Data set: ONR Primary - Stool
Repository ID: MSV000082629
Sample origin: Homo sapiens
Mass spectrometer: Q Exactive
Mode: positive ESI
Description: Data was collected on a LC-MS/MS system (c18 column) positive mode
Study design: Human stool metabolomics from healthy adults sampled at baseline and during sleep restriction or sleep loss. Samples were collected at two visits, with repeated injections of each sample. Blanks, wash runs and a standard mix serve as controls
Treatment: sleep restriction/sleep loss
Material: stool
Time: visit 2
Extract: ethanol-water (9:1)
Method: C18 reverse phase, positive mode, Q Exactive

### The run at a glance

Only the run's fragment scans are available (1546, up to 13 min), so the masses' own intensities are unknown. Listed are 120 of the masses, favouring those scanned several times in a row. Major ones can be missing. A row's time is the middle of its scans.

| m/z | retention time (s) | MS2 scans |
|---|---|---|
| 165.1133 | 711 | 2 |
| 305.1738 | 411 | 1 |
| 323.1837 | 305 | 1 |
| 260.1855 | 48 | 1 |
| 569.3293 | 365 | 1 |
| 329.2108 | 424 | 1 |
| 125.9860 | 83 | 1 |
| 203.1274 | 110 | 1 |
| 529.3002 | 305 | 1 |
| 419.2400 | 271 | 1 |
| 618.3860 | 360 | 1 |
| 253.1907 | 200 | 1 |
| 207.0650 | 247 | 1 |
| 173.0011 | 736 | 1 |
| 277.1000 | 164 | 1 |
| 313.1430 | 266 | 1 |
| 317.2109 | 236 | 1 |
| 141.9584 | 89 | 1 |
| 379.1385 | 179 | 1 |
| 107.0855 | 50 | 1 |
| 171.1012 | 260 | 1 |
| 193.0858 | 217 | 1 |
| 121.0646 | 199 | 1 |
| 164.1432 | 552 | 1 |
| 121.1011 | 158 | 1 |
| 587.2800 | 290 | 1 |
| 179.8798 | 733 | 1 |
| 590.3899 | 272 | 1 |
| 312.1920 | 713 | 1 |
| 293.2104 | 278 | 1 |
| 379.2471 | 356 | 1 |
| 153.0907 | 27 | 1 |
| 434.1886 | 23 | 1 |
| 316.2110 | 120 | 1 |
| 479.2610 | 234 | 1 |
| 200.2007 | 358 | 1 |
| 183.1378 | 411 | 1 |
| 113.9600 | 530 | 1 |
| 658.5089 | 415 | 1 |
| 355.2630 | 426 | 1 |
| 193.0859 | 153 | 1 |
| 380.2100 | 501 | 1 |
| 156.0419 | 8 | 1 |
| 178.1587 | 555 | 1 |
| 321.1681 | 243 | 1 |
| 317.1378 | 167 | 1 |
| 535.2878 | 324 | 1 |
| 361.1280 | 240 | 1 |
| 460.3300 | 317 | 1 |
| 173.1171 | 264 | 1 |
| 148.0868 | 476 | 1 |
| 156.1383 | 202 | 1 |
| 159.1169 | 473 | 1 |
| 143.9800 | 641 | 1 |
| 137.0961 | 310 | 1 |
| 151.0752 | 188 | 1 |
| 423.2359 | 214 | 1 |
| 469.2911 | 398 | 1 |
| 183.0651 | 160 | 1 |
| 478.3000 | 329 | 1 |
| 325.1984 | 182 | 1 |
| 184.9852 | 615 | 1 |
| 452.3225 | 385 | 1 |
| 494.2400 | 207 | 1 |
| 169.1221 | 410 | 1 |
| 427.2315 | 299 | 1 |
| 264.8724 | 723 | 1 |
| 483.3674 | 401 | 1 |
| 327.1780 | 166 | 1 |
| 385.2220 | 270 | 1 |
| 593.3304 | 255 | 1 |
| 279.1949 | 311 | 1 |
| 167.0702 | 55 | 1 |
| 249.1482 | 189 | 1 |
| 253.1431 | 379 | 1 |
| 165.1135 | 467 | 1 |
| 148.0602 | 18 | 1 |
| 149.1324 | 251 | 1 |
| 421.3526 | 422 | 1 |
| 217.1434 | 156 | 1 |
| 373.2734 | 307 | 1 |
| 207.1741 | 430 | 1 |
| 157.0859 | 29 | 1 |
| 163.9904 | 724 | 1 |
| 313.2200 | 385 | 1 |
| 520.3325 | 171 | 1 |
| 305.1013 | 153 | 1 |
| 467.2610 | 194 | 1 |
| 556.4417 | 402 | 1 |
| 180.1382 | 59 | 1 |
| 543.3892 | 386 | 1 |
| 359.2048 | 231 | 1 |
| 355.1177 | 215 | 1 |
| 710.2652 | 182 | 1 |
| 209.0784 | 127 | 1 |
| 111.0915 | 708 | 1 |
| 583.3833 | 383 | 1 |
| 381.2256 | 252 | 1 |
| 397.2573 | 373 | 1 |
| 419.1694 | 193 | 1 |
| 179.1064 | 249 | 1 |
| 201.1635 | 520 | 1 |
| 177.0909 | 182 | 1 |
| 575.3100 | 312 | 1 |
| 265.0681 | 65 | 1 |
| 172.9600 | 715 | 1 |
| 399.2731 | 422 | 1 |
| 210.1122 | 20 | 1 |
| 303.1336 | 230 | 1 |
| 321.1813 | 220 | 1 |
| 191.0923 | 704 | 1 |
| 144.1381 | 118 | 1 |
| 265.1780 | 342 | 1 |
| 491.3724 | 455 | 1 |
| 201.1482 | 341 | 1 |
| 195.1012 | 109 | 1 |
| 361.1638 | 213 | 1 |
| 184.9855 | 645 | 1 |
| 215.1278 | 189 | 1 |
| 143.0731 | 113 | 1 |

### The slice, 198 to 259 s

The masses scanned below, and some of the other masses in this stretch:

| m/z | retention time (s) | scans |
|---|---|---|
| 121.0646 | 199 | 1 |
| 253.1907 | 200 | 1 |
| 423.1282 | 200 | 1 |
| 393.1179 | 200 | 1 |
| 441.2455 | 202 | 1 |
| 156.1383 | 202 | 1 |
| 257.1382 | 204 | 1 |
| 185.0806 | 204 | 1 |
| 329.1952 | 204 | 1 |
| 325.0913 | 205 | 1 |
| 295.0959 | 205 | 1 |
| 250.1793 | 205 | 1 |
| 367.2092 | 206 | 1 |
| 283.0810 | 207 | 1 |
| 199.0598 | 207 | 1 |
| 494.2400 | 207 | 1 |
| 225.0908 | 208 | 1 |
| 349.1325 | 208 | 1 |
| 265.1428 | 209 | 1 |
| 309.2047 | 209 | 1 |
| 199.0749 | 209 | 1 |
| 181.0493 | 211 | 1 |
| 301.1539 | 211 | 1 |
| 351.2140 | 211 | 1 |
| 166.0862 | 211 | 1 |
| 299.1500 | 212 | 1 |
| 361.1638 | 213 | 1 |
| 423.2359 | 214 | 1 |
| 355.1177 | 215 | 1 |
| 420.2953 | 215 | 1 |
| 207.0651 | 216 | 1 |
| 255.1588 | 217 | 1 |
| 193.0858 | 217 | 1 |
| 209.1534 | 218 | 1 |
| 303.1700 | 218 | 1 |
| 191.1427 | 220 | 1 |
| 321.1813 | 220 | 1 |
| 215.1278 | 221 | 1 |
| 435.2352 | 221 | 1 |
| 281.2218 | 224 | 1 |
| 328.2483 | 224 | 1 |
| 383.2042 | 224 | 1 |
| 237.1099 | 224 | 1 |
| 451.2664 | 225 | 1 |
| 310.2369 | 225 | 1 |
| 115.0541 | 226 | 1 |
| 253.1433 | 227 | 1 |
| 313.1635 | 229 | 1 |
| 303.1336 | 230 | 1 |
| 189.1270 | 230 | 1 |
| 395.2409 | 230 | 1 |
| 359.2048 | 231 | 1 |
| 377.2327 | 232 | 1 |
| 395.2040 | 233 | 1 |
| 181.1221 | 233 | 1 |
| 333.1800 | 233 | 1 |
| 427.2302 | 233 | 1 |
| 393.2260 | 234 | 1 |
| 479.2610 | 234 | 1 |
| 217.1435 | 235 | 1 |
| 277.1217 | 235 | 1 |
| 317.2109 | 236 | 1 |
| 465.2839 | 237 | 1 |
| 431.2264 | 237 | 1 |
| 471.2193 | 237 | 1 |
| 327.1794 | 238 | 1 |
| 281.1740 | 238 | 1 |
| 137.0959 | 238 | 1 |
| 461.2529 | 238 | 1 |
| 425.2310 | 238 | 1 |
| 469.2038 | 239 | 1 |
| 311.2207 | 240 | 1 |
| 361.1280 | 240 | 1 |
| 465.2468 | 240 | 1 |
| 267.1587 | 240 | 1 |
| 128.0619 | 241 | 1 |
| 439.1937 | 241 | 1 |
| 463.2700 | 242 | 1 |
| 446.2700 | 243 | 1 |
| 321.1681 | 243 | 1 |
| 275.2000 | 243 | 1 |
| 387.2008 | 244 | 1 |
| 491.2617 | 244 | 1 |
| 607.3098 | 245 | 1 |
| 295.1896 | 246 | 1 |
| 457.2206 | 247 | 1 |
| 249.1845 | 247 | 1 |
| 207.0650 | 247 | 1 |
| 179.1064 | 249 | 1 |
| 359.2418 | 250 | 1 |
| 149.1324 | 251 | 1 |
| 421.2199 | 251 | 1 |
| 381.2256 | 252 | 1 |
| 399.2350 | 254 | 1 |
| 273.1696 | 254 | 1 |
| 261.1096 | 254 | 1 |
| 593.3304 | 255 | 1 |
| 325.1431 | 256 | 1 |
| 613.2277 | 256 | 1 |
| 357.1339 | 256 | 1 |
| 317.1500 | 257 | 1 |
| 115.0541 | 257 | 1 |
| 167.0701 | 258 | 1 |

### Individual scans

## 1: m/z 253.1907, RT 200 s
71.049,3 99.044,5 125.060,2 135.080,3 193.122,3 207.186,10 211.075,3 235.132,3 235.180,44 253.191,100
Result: Ion formula C14H25N2O2+; adduct and structure open.
Peak assignments: m/z 71.049 C4H7O+; m/z 99.044 C5H7O2+; m/z 125.060 C7H9O2+; m/z 135.080 C9H11O+; m/z 193.122 C12H17O2+ loss of C2H8N2; m/z 207.186 C13H23N2+ loss of CH2O2; m/z 235.180 C14H23N2O+ loss of H2O; m/z 253.191 C14H25N2O2+ (precursor)

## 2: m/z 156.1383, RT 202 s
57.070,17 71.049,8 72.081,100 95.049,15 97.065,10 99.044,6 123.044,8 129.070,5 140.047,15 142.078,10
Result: Ion formula C9H18NO+; adduct and structure open.
Peak assignments: m/z 57.070 C4H9+ loss of C5H9NO; m/z 71.049 C4H7O+ loss of C5H11N; m/z 72.081 C4H10N+ loss of C5H8O; m/z 97.065 C6H9O+ loss of C3H9N

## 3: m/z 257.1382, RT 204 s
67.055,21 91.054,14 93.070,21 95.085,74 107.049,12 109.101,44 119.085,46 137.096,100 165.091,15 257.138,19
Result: Ion formula C13H21O5+; adduct and structure open.
Peak assignments: m/z 67.055 C5H7+; m/z 91.054 C7H7+; m/z 93.070 C7H9+; m/z 95.085 C7H11+; m/z 107.049 C7H7O+; m/z 109.101 C8H13+; m/z 119.085 C9H11+; m/z 137.096 C9H13O+; m/z 165.091 C10H13O2+ loss of C3H8O3; m/z 257.138 C13H21O5+ (precursor)

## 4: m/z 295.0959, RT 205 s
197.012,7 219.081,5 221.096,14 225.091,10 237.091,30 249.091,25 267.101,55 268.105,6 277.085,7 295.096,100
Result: Ion formula C18H15O4+; adduct and structure open.
Peak assignments: m/z 219.081 C16H11O+ loss of C2H4O3; m/z 221.096 C16H13O+ loss of C2H2O3; m/z 225.091 C15H13O2+ loss of C3H2O2; m/z 237.091 C16H13O2+ loss of C2H2O2; m/z 249.091 C17H13O2+ loss of CH2O2; m/z 267.101 C17H15O3+ loss of CO; m/z 277.085 C18H13O3+ loss of H2O; m/z 295.096 C18H15O4+ (precursor)

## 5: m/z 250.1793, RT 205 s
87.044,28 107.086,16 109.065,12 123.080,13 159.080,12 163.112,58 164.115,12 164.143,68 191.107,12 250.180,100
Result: Ion formula probably C15H24NO2+.
Ranked candidates for C15H20O2 [M+NH4]+: C=C(C)C1CC(=O)C2(C)CCC(=O)C(C)=C2C1 0.14; something else 0.86
Peak assignments: m/z 87.044 C4H7O2+; m/z 107.086 C8H11+; m/z 109.065 C7H9O+; m/z 123.080 C8H11O+; m/z 163.112 C11H15O+ loss of C4H9NO; m/z 164.143 C11H18N+ loss of C4H6O2; m/z 191.107 C12H15O2+ loss of C3H9N; m/z 250.180 C15H24NO2+ (precursor)

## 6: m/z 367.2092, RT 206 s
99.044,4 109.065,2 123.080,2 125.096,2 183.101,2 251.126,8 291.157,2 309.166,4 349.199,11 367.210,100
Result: Tentatively the lipid FA 18:2;O4 (C18H32O6, [M+Na]+).
Peak assignments: m/z 99.044 C5H7O2+; m/z 109.065 C7H9O+; m/z 123.080 C8H11O+; m/z 125.096 C8H13O+; m/z 183.101 C10H15O3+; m/z 251.126 C12H20NaO4+; m/z 291.157 C15H24NaO4+ loss of C3H8O2; m/z 349.199 C18H30NaO5+ loss of H2O; m/z 367.210 C18H32NaO6+ (precursor)

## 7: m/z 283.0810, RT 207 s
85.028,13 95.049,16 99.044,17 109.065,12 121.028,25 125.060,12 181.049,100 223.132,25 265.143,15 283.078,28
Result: Losses from the precursor: C6H10O5 to 121.028. Ranked ion formulas (unconfirmed): C13H15O7+, score 0.76. If right, neutral C13H14O7, [M+H]+. If C13H15O7+: assigned ions: 181.049 C9H9O4+, 125.060 C7H9O2+, 121.028 C7H5O2+, 109.065 C7H9O+, 99.044 C5H7O2+, 95.049 C6H7O+, 85.028 C4H5O2+.

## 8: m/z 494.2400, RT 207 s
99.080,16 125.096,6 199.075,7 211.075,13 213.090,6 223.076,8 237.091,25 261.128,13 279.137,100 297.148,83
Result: Ion C25H36NO9+, likely [M+NH4]+ of C25H32O9; structure open.
Peak assignments: m/z 99.080 C6H11O+; m/z 125.096 C8H13O+; m/z 199.075 C13H11O2+; m/z 211.075 C14H11O2+; m/z 213.090 C14H13O2+; m/z 223.076 C15H11O2+; m/z 237.091 C16H13O2+; m/z 261.128 C19H17O+; m/z 297.148 C19H21O3+

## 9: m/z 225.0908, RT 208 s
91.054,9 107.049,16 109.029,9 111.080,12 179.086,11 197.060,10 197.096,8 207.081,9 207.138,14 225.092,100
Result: Ion C15H13O2+, likely [M+H]+ of C15H12O2; structure open.
Peak assignments: m/z 91.054 C7H7+; m/z 107.049 C7H7O+; m/z 109.029 C6H5O2+; m/z 179.086 C14H11+ loss of CH2O2; m/z 197.060 C13H9O2+ loss of C2H4; m/z 197.096 C14H13O+ loss of CO; m/z 207.081 C15H11O+ loss of H2O; m/z 225.092 C15H13O2+ (precursor)

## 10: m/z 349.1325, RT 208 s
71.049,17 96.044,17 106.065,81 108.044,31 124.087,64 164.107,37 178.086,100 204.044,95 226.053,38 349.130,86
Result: Ranked ion formulas (unconfirmed): C16H21N4O3S+, score 0.71. If right, neutral C16H20N4O3S, [M+H]+. If C16H21N4O3S+: assigned product ions: 226.053 C10H12NO3S+, 178.086 C10H12NO2+, 164.107 C10H14NO+, 124.087 C6H10N3+, 108.044 C6H6NO+, 106.065 C7H8N+, 96.044 C5H6NO+, 71.049 C4H7O+. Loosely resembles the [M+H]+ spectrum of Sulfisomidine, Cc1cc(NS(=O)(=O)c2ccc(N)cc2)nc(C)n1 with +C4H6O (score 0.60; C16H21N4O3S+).

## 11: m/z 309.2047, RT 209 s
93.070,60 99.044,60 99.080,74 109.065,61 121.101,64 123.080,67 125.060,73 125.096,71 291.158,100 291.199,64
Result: Ion formula probably C18H29O4+.
Peak assignments: m/z 93.070 C7H9+; m/z 99.044 C5H7O2+; m/z 99.080 C6H11O+; m/z 109.065 C7H9O+; m/z 121.101 C9H13+; m/z 123.080 C8H11O+; m/z 125.060 C7H9O2+; m/z 125.096 C8H13O+

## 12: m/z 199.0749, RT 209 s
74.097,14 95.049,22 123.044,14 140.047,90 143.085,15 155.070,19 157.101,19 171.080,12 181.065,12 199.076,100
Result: Ion formula probably C13H11O2+. The call may need more than this one scan.

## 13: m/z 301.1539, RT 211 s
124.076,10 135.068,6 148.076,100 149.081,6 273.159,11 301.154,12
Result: Ion formula C17H21N2O3+; adduct and structure open.
Peak assignments: m/z 124.076 C7H10NO+; m/z 148.076 C9H10NO+; m/z 273.159 C16H21N2O2+ loss of CO; m/z 301.154 C17H21N2O3+ (precursor)

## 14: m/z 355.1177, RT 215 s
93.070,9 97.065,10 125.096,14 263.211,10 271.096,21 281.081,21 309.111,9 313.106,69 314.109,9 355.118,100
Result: Ion C20H19O6+, likely [M+H]+ of C20H18O6; structure open.
Peak assignments: m/z 93.070 C7H9+; m/z 97.065 C6H9O+; m/z 125.096 C8H13O+; m/z 271.096 C16H15O4+ loss of C4H4O2; m/z 281.081 C17H13O4+ loss of C3H6O2; m/z 313.106 C18H17O5+ loss of C2H2O; m/z 355.118 C20H19O6+ (precursor)

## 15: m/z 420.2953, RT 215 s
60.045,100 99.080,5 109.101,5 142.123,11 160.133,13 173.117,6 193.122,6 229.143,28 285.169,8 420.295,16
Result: C21H42NO7+ fits the precursor's mass; [M+H]+ of C21H41NO7. Structure not assigned.
Peak assignments: m/z 60.045 C2H6NO+; m/z 99.080 C6H11O+; m/z 109.101 C8H13+; m/z 142.123 C8H16NO+; m/z 160.133 C8H18NO2+; m/z 173.117 C9H17O3+; m/z 193.122 C12H17O2+; m/z 229.143 C12H21O4+; m/z 420.295 C21H42NO7+ (precursor)

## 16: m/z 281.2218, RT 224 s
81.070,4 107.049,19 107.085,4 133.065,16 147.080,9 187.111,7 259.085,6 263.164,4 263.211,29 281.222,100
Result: Ion C16H29N2O2+, likely [M+H]+ of C16H28N2O2; structure open.
Peak assignments: m/z 81.070 C6H9+; m/z 107.049 C7H7O+; m/z 107.085 C8H11+; m/z 133.065 C9H9O+; m/z 147.080 C10H11O+; m/z 263.211 C16H27N2O+ loss of H2O; m/z 281.222 C16H29N2O2+ (precursor)

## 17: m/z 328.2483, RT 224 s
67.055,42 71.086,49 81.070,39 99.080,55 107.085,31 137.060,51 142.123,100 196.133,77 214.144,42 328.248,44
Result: Ion formula C18H34NO4+; adduct and structure open.
Peak assignments: m/z 67.055 C5H7+; m/z 71.086 C5H11+; m/z 81.070 C6H9+; m/z 99.080 C6H11O+; m/z 107.085 C8H11+; m/z 137.060 C8H9O2+; m/z 142.123 C8H16NO+; m/z 196.133 C11H18NO2+; m/z 214.144 C11H20NO3+; m/z 328.248 C18H34NO4+ (precursor)

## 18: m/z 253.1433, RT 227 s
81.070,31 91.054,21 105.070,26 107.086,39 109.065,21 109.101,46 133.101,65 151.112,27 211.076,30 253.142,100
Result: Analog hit: Jasmonic acid | CCC=CCC1C(=O)CCC1CC(=O)O | [M+H]+ | delta +42.0106 | +C2H2O. Formula C14H20O4, [M+H]+. Treat the relationship as a lead only.
Peak assignments: m/z 81.070 C6H9+; m/z 91.054 C7H7+; m/z 105.070 C8H9+; m/z 107.086 C8H11+; m/z 109.065 C7H9O+; m/z 109.101 C8H13+; m/z 133.101 C10H13+; m/z 151.112 C10H15O+; m/z 253.142 C14H21O4+ (precursor)

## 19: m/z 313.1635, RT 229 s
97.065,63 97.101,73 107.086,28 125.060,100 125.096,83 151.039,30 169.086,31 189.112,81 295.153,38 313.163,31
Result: Ion formula C16H25O6+; adduct and structure open.
Peak assignments: m/z 97.065 C6H9O+; m/z 97.101 C7H13+; m/z 107.086 C8H11+; m/z 125.060 C7H9O2+; m/z 125.096 C8H13O+; m/z 151.039 C8H7O3+; m/z 169.086 C9H13O3+; m/z 189.112 C9H17O4+; m/z 295.153 C16H23O5+ loss of H2O; m/z 313.163 C16H25O6+ (precursor)

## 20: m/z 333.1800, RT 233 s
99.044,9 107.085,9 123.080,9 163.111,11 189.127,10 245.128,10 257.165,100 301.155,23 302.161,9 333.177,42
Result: Ion formula probably C18H25N2O4+.
Peak assignments: m/z 99.044 C5H7O2+; m/z 107.085 C8H11+; m/z 123.080 C8H11O+; m/z 163.111 C11H15O+; m/z 189.127 C13H17O+; m/z 245.128 C14H17N2O2+ loss of C4H8O2; m/z 257.165 C16H21N2O+ loss of C2H4O3; m/z 301.155 C17H21N2O3+ loss of CH4O

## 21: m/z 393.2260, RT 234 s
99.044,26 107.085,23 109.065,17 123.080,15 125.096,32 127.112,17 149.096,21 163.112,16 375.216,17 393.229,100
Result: Level 4: C22H33O6+.
Peak assignments: m/z 99.044 C5H7O2+; m/z 107.085 C8H11+; m/z 109.065 C7H9O+; m/z 123.080 C8H11O+; m/z 125.096 C8H13O+; m/z 127.112 C8H15O+; m/z 149.096 C10H13O+; m/z 163.112 C11H15O+; m/z 375.216 C22H31O5+ loss of H2O; m/z 393.229 C22H33O6+ (precursor)

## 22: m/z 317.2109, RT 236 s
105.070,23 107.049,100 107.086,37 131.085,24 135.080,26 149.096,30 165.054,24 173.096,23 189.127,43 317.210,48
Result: Ion C20H29O3+, likely [M+H]+ of C20H28O3; structure open.
Peak assignments: m/z 105.070 C8H9+; m/z 107.049 C7H7O+; m/z 107.086 C8H11+; m/z 131.085 C10H11+; m/z 135.080 C9H11O+; m/z 149.096 C10H13O+; m/z 165.054 C9H9O3+; m/z 173.096 C12H13O+; m/z 189.127 C13H17O+; m/z 317.210 C20H29O3+ (precursor)

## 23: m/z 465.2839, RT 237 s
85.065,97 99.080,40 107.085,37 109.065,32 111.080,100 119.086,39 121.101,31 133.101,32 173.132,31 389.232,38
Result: Ion formula C26H41O7+; adduct and structure open.
Peak assignments: m/z 85.065 C5H9O+; m/z 99.080 C6H11O+; m/z 107.085 C8H11+; m/z 109.065 C7H9O+; m/z 111.080 C7H11O+; m/z 119.086 C9H11+; m/z 121.101 C9H13+; m/z 133.101 C10H13+; m/z 173.132 C13H17+; m/z 389.232 C23H33O5+ loss of C3H8O2

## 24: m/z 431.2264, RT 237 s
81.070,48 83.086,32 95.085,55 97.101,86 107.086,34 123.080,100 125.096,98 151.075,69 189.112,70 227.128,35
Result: Ion formula C21H35O9+; adduct and structure open.
Peak assignments: m/z 81.070 C6H9+; m/z 83.086 C6H11+; m/z 95.085 C7H11+; m/z 97.101 C7H13+; m/z 107.086 C8H11+; m/z 123.080 C8H11O+; m/z 125.096 C8H13O+; m/z 151.075 C9H11O2+; m/z 189.112 C9H17O4+; m/z 227.128 C12H19O4+

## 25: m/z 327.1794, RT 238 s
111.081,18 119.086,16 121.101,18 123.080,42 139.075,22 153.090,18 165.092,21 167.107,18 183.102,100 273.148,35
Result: Ion formula C17H27O6+; adduct and structure open.
Peak assignments: m/z 111.081 C7H11O+; m/z 119.086 C9H11+; m/z 121.101 C9H13+; m/z 123.080 C8H11O+; m/z 139.075 C8H11O2+; m/z 153.090 C9H13O2+; m/z 165.092 C10H13O2+; m/z 167.107 C10H15O2+; m/z 183.102 C10H15O3+; m/z 273.148 C17H21O3+ loss of 3 H2O

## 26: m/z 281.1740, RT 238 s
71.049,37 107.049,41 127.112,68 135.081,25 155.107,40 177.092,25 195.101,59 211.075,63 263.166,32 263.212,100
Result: Ion C16H25O4+, likely [M+H]+ of C16H24O4; structure open.
Peak assignments: m/z 71.049 C4H7O+; m/z 107.049 C7H7O+; m/z 127.112 C8H15O+; m/z 135.081 C9H11O+; m/z 155.107 C9H15O2+; m/z 177.092 C11H13O2+; m/z 195.101 C11H15O3+ loss of C5H10O

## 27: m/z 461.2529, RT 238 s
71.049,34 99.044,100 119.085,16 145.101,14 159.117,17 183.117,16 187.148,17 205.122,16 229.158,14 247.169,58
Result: Ion C26H37O7+, likely [M+H]+ of C26H36O7; structure open.
Peak assignments: m/z 71.049 C4H7O+; m/z 99.044 C5H7O2+; m/z 119.085 C9H11+; m/z 145.101 C11H13+; m/z 159.117 C12H15+; m/z 183.117 C14H15+; m/z 187.148 C14H19+; m/z 205.122 C13H17O2+; m/z 229.158 C16H21O+; m/z 247.169 C16H23O2+

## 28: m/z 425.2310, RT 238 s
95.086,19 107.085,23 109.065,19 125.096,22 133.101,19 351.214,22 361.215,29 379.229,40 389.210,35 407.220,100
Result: Appears at about the same time as scan 27, and together they fit one molecule, C26H36O7, as [M+H]+ there and [M+H-2H2O]+ here. That would make the ion C26H33O5+.
Peak assignments: m/z 95.086 C7H11+; m/z 107.085 C8H11+; m/z 109.065 C7H9O+; m/z 125.096 C8H13O+; m/z 133.101 C10H13+; m/z 361.215 C25H29O2+ loss of CH2O2 + H2O; m/z 389.210 C26H29O3+ loss of 2 H2O; m/z 407.220 C26H31O4+ loss of H2O

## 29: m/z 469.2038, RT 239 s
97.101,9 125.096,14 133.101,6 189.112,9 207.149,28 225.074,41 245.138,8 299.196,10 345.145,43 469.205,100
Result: Ion C21H34NaO10+, likely [M+Na]+ of C21H34O10; structure open. This scan alone may not settle the call.
Peak assignments: m/z 97.101 C7H13+; m/z 125.096 C8H13O+; m/z 133.101 C10H13+; m/z 189.112 C9H17O4+; m/z 225.074 C9H14NaO5+; m/z 245.138 C12H21O5+; m/z 469.205 C21H34NaO10+ (precursor)

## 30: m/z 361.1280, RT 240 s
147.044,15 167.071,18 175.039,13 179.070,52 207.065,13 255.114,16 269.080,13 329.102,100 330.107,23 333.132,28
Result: Ion C19H21O7+, likely [M+H]+ of C19H20O7; structure open.
Peak assignments: m/z 147.044 C9H7O2+; m/z 167.071 C9H11O3+; m/z 175.039 C10H7O3+; m/z 179.070 C10H11O3+; m/z 207.065 C11H11O4+; m/z 269.080 C16H13O4+ loss of C3H8O3; m/z 329.102 C18H17O6+ loss of CH4O; m/z 333.132 C18H21O6+ loss of CO

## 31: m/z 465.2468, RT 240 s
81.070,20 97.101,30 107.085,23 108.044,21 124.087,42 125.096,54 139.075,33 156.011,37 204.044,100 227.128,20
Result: Small ions: 125.096 C8H13O+, 124.087 C6H10N3+, 108.044 C6H6NO+, 107.085 C8H11+, 97.101 C7H13+, 81.070 C6H9+.

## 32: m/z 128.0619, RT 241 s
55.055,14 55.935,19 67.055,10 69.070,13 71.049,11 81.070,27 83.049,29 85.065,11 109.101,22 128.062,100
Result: Small ions: 67.055 C5H7+.

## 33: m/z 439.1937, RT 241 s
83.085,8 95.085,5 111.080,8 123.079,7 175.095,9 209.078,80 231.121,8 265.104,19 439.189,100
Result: Small ions: 95.085 C7H11+, 83.085 C6H11+.

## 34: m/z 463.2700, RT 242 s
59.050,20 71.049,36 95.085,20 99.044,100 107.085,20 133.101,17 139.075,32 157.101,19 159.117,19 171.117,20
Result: Ion formula C26H39O7+; adduct and structure open.
Peak assignments: m/z 59.050 C3H7O+; m/z 71.049 C4H7O+; m/z 95.085 C7H11+; m/z 99.044 C5H7O2+; m/z 107.085 C8H11+; m/z 133.101 C10H13+; m/z 139.075 C8H11O2+; m/z 157.101 C12H13+; m/z 159.117 C12H15+; m/z 171.117 C13H15+

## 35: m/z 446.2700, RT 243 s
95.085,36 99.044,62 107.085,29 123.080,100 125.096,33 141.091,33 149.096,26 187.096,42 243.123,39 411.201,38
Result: Small ions: 149.096 C10H13O+, 125.096 C8H13O+, 123.080 C8H11O+, 107.085 C8H11+, 99.044 C5H7O2+, 95.085 C7H11+.

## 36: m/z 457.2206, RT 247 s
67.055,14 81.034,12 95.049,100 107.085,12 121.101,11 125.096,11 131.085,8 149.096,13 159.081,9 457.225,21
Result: Ion formula C26H33O7+; adduct and structure open.
Peak assignments: m/z 67.055 C5H7+; m/z 81.034 C5H5O+; m/z 95.049 C6H7O+; m/z 107.085 C8H11+; m/z 121.101 C9H13+; m/z 125.096 C8H13O+; m/z 131.085 C10H11+; m/z 149.096 C10H13O+; m/z 159.081 C11H11O+; m/z 457.225 C26H33O7+ (precursor)

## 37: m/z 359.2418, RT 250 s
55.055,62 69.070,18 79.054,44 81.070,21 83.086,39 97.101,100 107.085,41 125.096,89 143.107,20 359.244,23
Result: Best formula C19H34O6 as [M+H]+; not identified further.
Peak assignments: m/z 55.055 C4H7+; m/z 69.070 C5H9+; m/z 79.054 C6H7+; m/z 81.070 C6H9+; m/z 83.086 C6H11+; m/z 97.101 C7H13+; m/z 107.085 C8H11+; m/z 125.096 C8H13O+; m/z 143.107 C8H15O2+; m/z 359.244 C19H35O6+ (precursor)

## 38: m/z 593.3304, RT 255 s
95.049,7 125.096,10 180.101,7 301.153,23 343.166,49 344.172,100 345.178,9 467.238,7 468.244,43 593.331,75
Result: Ion C33H45N4O6+, likely [M+H]+ of C33H44N4O6; structure open. Likely class: Tetrapyrroles and derivatives.
Peak assignments: m/z 95.049 C6H7O+; m/z 125.096 C8H13O+; m/z 180.101 C10H14NO2+; m/z 343.166 C19H23N2O4+; m/z 344.172 C19H24N2O4+•; m/z 593.331 C33H45N4O6+ (precursor)

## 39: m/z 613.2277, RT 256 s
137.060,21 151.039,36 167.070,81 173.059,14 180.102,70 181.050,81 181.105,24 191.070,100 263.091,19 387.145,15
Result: Ion C32H37O12+, likely [M+H]+ of C32H36O12; structure open. Likely class: Furanoid lignans.
Peak assignments: m/z 137.060 C8H9O2+; m/z 151.039 C8H7O3+; m/z 167.070 C9H11O3+; m/z 173.059 C11H9O2+; m/z 181.050 C9H9O4+; m/z 191.070 C11H11O3+; m/z 263.091 C14H15O5+; m/z 387.145 C21H23O7+

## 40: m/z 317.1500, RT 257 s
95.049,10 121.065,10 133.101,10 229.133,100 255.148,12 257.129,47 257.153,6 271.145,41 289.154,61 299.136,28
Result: Ion formula C17H21N2O4+; adduct and structure open.
Peak assignments: m/z 95.049 C6H7O+; m/z 121.065 C8H9O+; m/z 133.101 C10H13+; m/z 229.133 C14H17N2O+ loss of C3H4O3; m/z 255.148 C16H19N2O+ loss of CH2O3; m/z 257.129 C15H17N2O2+ loss of C2H4O2; m/z 271.145 C16H19N2O2+ loss of CH2O2; m/z 289.154 C16H21N2O3+ loss of CO

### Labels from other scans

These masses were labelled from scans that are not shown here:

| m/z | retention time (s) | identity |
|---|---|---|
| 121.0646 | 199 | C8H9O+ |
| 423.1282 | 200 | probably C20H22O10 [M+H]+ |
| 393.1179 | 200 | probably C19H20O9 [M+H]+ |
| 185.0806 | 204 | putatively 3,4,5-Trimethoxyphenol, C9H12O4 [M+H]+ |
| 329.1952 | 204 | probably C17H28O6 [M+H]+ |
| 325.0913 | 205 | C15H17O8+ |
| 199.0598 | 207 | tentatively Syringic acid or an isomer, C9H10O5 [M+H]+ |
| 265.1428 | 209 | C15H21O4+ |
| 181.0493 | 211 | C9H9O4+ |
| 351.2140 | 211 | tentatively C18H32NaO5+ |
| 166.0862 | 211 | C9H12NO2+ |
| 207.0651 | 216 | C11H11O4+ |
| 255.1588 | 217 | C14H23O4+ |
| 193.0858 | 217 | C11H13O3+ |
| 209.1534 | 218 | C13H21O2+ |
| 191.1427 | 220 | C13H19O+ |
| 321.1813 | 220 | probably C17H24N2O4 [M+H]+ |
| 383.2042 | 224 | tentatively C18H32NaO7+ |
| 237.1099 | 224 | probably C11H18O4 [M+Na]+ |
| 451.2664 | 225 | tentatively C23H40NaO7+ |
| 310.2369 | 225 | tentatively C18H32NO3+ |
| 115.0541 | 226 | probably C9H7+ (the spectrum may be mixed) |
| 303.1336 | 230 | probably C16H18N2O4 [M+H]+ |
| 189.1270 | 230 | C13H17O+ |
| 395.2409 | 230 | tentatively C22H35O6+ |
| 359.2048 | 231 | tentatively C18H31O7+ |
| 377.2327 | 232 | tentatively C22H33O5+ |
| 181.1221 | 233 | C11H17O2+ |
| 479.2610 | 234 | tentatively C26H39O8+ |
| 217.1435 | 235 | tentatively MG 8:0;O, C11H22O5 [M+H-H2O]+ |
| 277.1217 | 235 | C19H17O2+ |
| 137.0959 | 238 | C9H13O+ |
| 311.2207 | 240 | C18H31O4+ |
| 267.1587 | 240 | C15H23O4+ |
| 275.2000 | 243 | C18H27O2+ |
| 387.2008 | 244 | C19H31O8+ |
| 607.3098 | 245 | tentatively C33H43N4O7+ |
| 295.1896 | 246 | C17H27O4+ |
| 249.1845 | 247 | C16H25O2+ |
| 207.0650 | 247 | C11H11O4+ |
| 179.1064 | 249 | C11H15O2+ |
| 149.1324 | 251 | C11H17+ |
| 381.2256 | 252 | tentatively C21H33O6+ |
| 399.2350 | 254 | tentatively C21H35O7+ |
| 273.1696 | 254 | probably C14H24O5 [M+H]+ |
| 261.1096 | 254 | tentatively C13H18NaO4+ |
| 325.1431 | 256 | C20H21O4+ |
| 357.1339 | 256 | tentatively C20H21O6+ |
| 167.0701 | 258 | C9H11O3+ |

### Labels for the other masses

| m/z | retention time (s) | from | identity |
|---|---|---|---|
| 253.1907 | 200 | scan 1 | C14H25N2O2+ |
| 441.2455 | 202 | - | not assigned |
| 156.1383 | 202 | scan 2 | C9H18NO+ |
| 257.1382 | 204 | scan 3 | C13H21O5+ |
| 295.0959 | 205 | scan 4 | C18H15O4+ |
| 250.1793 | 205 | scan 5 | tentatively C15H24NO2+ |
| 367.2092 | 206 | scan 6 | tentatively FA 18:2;O4, C18H32O6 [M+Na]+ |
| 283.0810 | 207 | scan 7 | not assigned |
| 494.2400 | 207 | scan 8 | probably C25H32O9 [M+NH4]+ |
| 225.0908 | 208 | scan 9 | probably C15H12O2 [M+H]+ |
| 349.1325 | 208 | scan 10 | not assigned |
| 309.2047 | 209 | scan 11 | tentatively C18H29O4+ |
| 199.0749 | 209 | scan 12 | tentatively C13H11O2+ |
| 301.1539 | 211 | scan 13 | C17H21N2O3+ |
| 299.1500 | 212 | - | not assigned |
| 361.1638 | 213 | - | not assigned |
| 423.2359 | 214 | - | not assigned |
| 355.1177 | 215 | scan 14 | probably C20H18O6 [M+H]+ |
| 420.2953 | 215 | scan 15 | probably C21H41NO7 [M+H]+ |
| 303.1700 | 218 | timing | probably [M+H-H2O]+ of the molecule that gives 321.1813 (C17H24N2O4) |
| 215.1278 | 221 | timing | probably [M+H]+ of the molecule that gives 237.1099 (C11H18O4) |
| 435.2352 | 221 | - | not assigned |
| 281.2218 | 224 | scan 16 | probably C16H28N2O2 [M+H]+ |
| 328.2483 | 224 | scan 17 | C18H34NO4+ |
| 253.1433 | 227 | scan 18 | probably C14H20O4 [M+H]+ |
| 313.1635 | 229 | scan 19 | C16H25O6+ |
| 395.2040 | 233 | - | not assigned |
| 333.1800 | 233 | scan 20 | tentatively C18H25N2O4+ |
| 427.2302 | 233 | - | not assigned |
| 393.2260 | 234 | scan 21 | C22H33O6+ |
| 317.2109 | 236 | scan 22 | probably C20H28O3 [M+H]+ |
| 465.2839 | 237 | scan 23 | C26H41O7+ |
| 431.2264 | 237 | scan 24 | C21H35O9+ |
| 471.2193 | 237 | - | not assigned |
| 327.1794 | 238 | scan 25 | C17H27O6+ |
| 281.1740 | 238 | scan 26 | probably C16H24O4 [M+H]+ |
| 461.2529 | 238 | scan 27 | probably C26H36O7 [M+H]+ |
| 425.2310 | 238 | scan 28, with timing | probably [M+H-2H2O]+ of the molecule that gives 461.2529 (C26H36O7) |
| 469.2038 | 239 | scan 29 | probably C21H34O10 [M+Na]+ |
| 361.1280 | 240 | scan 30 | probably C19H20O7 [M+H]+ |
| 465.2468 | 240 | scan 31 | not assigned |
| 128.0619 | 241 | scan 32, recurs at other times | not assigned (perhaps background, or a peak's tail) |
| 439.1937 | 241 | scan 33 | not assigned |
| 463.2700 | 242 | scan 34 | C26H39O7+ |
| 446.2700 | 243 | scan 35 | not assigned |
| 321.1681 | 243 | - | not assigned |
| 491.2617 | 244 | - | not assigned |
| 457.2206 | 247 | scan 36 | C26H33O7+ |
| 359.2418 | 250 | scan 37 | probably C19H34O6 [M+H]+ |
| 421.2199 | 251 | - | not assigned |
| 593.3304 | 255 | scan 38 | probably C33H44N4O6 [M+H]+ |
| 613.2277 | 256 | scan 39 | probably C32H36O12 [M+H]+ |
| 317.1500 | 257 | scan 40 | C17H21N2O4+ |
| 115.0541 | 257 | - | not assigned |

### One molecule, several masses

- At 220 s, 2 masses probably come from one molecule, C17H24N2O4: 321.1813 [M+H]+ and 303.1700 [M+H-H2O]+.
- At 224 s, 2 masses probably come from one molecule, C11H18O4: 237.1099 [M+Na]+ and 215.1278 [M+H]+.
- At 238 s, 2 masses probably come from one molecule, C26H36O7: 461.2529 [M+H]+ and 425.2310 [M+H-2H2O]+.